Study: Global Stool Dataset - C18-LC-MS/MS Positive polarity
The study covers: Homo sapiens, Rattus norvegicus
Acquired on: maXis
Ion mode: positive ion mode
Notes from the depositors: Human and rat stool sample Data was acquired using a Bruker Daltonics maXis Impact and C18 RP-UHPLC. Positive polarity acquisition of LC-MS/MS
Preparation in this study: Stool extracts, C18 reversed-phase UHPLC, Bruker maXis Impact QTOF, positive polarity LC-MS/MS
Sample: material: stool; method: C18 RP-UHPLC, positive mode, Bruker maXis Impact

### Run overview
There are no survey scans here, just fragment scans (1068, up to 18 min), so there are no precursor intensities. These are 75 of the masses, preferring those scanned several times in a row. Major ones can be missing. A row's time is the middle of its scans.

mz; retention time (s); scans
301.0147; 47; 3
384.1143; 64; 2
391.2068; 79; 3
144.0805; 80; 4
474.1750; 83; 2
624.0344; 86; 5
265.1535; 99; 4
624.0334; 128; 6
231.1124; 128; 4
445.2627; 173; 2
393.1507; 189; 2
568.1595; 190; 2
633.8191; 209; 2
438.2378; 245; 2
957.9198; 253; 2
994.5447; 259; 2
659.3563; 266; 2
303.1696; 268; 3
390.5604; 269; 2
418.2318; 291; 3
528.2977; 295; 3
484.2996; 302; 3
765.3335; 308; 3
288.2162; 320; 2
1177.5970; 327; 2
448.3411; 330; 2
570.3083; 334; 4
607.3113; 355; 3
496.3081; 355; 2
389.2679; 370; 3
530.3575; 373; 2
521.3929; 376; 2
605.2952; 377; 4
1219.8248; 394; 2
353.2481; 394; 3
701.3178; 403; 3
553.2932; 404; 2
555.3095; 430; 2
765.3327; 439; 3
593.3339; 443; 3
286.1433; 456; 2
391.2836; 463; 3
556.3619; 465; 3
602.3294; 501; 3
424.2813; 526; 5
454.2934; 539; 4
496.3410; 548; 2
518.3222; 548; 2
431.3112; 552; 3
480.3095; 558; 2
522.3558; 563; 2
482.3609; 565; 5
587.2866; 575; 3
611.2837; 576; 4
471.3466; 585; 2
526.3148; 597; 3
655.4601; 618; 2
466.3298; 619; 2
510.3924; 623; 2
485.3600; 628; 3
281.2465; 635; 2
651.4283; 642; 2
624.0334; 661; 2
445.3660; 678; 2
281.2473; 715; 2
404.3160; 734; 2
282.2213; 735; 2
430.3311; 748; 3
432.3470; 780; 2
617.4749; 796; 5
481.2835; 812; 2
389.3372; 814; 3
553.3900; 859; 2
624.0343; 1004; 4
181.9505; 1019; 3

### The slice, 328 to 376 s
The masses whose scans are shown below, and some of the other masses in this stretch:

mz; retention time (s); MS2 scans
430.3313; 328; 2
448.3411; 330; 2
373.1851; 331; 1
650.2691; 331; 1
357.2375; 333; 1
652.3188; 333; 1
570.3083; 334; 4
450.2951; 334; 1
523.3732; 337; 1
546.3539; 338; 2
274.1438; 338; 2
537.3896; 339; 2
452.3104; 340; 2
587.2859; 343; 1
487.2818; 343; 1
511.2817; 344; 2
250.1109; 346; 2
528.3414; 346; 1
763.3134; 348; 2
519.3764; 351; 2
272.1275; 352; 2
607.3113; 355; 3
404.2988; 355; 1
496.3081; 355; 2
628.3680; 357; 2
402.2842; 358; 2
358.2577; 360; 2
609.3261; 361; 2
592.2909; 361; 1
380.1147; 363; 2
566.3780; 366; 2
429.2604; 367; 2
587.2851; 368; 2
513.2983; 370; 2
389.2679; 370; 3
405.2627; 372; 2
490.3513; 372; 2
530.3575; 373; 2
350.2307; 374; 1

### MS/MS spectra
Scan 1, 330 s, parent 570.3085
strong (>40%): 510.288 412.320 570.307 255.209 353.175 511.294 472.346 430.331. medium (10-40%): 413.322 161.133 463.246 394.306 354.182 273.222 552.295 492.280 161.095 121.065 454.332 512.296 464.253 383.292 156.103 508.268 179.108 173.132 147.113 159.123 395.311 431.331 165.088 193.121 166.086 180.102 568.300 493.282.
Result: Ion C29H48NO8S+, likely [M+H]+ of C29H47NO8S; structure open. Class: Steroids and steroid derivatives.
Assigned peaks:
  121.065 = C8H9O+
  161.095 = C11H13O+
  161.133 = C12H17+
  166.086 = C9H12NO2+
  173.132 = C13H17+
  179.108 = C8H19O2S+
  180.102 = C10H14NO2+
  193.121 = C12H17O2+
  255.209 = C19H27+
  353.175 = C19H29O4S+
  383.292 = C26H39O2+ (loss of C3H9NO6S)
  394.306 = C24H42O4+•
  412.320 = C27H42NO2+ (loss of C2H6O6S)
  430.331 = C27H44NO3+ (loss of C2H4O5S)
  454.332 = C26H48NO3S+ (loss of C3O5)
  492.280 = C27H42NO5S+ (loss of C2H6O3)
  493.282 = C24H45O8S+ (loss of C5H3N)
  510.288 = C27H44NO6S+ (loss of C2H4O2)
  552.295 = C29H46NO7S+ (loss of H2O)
  570.307 = C29H48NO8S+ (precursor)

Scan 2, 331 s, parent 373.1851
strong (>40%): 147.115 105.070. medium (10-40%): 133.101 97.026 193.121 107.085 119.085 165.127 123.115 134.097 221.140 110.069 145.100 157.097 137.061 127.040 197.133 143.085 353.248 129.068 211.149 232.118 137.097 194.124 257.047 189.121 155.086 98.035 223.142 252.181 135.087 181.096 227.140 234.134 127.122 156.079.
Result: Tentative composition C18H29O8+.

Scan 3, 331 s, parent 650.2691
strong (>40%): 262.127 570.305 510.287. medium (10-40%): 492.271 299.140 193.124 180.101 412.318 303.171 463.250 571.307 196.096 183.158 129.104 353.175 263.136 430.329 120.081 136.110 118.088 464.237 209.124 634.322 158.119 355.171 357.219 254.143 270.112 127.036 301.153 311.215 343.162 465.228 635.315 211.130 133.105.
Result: Precursor loses HPO3 to 570.305. Fragments with one fitting formula: 120.081 C8H10N+. Possible markers: 120.081 (phenylalanine immonium). Formula: undetermined. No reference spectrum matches.

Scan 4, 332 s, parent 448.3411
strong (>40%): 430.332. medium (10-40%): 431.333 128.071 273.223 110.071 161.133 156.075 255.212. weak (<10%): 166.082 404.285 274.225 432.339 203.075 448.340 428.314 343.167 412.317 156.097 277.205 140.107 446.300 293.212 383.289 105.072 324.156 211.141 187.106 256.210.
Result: Ion formula C27H46NO4+; adduct and structure open. Class: Steroids and steroid derivatives.
Assigned peaks:
  128.071 = C6H10NO2+
  161.133 = C12H17+
  255.212 = C19H27+ (loss of C8H19NO4)
  273.223 = C19H29O+ (loss of C8H17NO3)
  430.332 = C27H44NO3+ (loss of H2O)
  448.340 = C27H46NO4+ (precursor)

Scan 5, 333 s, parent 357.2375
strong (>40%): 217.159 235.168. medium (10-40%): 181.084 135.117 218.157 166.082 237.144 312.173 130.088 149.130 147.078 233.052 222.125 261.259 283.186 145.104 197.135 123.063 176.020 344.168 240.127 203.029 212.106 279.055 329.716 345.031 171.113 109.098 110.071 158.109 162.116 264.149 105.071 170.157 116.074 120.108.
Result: Tentative composition C18H33N2O5+. A better scan would help confirm this.

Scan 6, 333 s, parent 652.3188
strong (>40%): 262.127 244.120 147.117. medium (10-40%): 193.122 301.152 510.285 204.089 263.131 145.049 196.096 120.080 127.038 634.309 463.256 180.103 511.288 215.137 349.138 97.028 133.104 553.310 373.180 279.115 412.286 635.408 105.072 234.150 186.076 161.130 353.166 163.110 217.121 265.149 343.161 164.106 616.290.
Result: Precursor loses H2O to 634.309. Fragments with one fitting formula: 147.117 C11H15+, 120.080 C8H10N+. Possible markers: 120.080 (phenylalanine immonium). Candidate ion formulas, none certain: C35H46N3O9+ 0.08. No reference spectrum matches.

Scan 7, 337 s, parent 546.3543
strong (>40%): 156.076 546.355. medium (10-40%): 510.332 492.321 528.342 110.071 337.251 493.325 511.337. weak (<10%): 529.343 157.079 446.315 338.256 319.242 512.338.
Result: Putatively His-CA (C30H47N3O6, [M+H]+): CC(CCC(=O)NC(Cc1c[nH]cn1)C(=O)O)C1CCC2C3C(O)CC4CC(O)CCC4(C)C3CC(O)C12C.
Assigned peaks:
  110.071 = C5H8N3+ histidine immonium
  156.076 = C6H10N3O2+ (piece *NC(Cc1c[nH]cn1)C(=O)O)
  319.242 = C24H31+
  337.251 = C24H33O+
  446.315 = C29H40N3O+
  492.321 = C30H42N3O3+ (loss of 3 H2O)
  510.332 = C30H44N3O4+ (loss of 2 H2O)
  528.342 = C30H46N3O5+ (loss of H2O)
  546.355 = C30H48N3O6+ (precursor)

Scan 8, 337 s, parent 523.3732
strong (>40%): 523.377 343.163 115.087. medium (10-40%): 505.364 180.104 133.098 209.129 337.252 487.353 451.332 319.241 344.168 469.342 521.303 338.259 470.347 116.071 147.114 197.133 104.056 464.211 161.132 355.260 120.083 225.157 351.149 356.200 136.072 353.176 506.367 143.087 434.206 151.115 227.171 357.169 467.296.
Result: Ion formula C29H51N2O6+; adduct and structure open.

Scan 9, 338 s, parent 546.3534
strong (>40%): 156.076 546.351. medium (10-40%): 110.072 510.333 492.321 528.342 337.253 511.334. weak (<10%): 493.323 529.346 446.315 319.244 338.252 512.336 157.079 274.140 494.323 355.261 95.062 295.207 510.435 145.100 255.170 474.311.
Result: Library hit: His-CA; C30H47N3O6; [M+H]+; C1(O)CC2CC(O)CCC2(C)C2CC(O)C3(C)C(C(C)CCC(=O)NC(Cc4c[nH]cn4)C(=O)O)CCC3C12.
Assigned peaks:
  110.072 = C5H8N3+ histidine immonium
  156.076 = C6H10N3O2+ (piece *NC(Cc1c[nH]cn1)C(=O)O)
  295.207 = C21H27O+
  337.253 = C24H33O+
  446.315 = C29H40N3O+
  474.311 = C30H40N3O2+
  492.321 = C30H42N3O3+ (loss of 3 H2O)
  510.333 = C30H44N3O4+ (loss of 2 H2O)
  528.342 = C30H46N3O5+ (loss of H2O)
  546.351 = C30H48N3O6+ (precursor)

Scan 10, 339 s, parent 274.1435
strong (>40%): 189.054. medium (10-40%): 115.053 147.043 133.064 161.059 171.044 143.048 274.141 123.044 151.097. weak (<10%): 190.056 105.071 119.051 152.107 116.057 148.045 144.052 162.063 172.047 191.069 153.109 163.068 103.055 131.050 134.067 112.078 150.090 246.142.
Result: Ion formula C16H20NO3+; adduct and structure open.
Assigned peaks:
  105.071 = C8H9+ (loss of C8H11NO3)
  115.053 = C9H7+ (loss of C7H13NO3)
  123.044 = C7H7O2+ (loss of C9H13NO)
  133.064 = C9H9O+ (loss of C7H11NO2)
  143.048 = C10H7O+ (loss of C6H13NO2)
  147.043 = C9H7O2+ (loss of C7H13NO)
  152.107 = C9H14NO+ (loss of C7H6O2)
  161.059 = C10H9O2+ (loss of C6H11NO)
  171.044 = C11H7O2+ (loss of C5H13NO)
  189.054 = C11H9O3+ (loss of C5H11N)
  274.141 = C16H20NO3+ (precursor)

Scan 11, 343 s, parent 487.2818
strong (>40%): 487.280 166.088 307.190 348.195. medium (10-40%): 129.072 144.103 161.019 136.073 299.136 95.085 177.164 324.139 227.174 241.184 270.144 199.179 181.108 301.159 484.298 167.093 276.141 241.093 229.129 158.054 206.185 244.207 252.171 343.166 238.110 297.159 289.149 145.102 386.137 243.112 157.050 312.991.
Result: Fragments with one fitting formula: 144.103 C7H14NO2+, 95.085 C7H11+. Formula: undetermined. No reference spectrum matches.

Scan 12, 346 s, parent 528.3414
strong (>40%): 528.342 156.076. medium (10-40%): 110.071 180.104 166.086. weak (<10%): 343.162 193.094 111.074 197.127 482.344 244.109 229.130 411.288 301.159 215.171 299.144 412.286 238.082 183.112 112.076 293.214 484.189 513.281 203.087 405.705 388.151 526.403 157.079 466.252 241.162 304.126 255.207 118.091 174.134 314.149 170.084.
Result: Fragments with one fitting formula: 110.071 C5H8N3+. Possible markers: 110.071 (histidine immonium). Formula: undetermined. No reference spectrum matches.

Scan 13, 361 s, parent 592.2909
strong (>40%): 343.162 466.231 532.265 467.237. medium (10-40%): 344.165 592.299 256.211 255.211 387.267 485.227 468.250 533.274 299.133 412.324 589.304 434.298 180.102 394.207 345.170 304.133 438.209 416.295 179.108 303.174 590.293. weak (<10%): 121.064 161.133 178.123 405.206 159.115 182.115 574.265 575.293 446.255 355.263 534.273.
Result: Ion C29H47NNaO8S+, likely [M+Na]+ of C29H47NO8S; structure open. A better scan would help confirm this.
Assigned peaks:
  121.064 = C8H9O+
  178.123 = C11H16NO+
  179.108 = C8H19O2S+
  180.102 = C10H14NO2+
  182.115 = C8H17NNaO2+
  255.211 = C19H27+
  343.162 = C16H25NO7+•
  533.274 = C27H44NNaO6S+•

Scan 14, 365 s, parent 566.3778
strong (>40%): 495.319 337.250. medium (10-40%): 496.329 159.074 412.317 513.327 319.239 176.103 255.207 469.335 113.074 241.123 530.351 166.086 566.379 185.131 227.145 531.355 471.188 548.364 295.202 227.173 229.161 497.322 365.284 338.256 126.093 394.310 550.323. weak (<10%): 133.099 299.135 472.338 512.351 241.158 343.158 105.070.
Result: Likely Citrulline-CA, CC(CCC(=O)NC(CCCNC(N)=O)C(=O)O)C1CCC2C3C(O)CC4CC(O)CCC4(C)C3CC(O)C12C or a close isomer (C30H51N3O7, [M+H]+). Class: Steroids and steroid derivatives.
Assigned peaks:
  105.070 = C8H9+
  166.086 = C9H12NO2+
  176.103 = C6H14N3O3+
  185.131 = C14H17+
  241.123 = C16H17O2+
  241.158 = C17H21O+
  255.207 = C14H27N2O2+
  295.202 = C16H27N2O3+
  319.239 = C19H31N2O2+
  337.250 = C19H33N2O3+
  394.310 = C27H40NO+
  495.319 = C30H43N2O4+
  548.364 = C30H50N3O6+ (loss of H2O)
  566.379 = C30H52N3O7+ (precursor)
Structure candidates for C30H51N3O7 [M+H]+, most likely first:
  0.34 Citrulline-CA, CC(CCC(=O)NC(CCCNC(N)=O)C(=O)O)C1CCC2C3C(O)CC4CC(O)CCC4(C)C3CC(O)C12C
  0.66 none of these

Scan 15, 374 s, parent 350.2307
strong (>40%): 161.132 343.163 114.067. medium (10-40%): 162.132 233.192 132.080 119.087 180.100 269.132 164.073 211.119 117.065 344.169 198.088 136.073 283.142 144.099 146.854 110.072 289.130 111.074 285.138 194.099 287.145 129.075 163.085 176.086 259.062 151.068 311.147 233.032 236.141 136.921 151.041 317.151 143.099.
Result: Tentative composition C20H32NO4+. Some main peaks are unassigned, so the spectrum may be mixed.

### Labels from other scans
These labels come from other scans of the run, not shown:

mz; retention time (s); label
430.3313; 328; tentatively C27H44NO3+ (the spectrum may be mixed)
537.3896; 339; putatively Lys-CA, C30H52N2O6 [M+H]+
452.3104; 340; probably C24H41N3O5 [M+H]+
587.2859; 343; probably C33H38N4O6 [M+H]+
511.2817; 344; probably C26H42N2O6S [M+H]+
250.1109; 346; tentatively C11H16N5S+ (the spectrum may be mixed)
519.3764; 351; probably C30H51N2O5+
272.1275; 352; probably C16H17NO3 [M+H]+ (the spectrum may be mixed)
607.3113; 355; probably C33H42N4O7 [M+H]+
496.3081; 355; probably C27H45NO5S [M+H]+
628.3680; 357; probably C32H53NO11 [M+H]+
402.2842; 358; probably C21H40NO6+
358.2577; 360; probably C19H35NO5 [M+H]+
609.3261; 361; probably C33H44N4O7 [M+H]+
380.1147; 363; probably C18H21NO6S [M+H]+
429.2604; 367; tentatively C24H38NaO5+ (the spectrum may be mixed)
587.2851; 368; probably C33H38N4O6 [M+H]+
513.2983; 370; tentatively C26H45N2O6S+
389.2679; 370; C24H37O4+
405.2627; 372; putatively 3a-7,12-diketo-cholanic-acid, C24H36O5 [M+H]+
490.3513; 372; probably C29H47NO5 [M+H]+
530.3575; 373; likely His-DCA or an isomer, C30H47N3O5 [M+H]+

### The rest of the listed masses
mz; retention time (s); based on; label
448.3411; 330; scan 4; C27H46NO4+
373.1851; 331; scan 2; tentatively C18H29O8+
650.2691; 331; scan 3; unknown
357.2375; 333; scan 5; tentatively C18H33N2O5+
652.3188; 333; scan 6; unknown
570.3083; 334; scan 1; probably C29H47NO8S [M+H]+
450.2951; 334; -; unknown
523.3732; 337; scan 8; probably C29H51N2O6+
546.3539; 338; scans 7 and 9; putatively His-CA, C30H47N3O6 [M+H]+
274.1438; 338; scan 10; C16H20NO3+
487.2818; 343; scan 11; unknown
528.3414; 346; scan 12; unknown
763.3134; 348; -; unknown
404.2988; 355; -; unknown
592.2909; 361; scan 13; probably C29H47NO8S [M+Na]+
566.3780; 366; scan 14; likely Citrulline-CA or an isomer, C30H51N3O7 [M+H]+
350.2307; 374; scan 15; tentatively C20H32NO4+ (the spectrum may be mixed)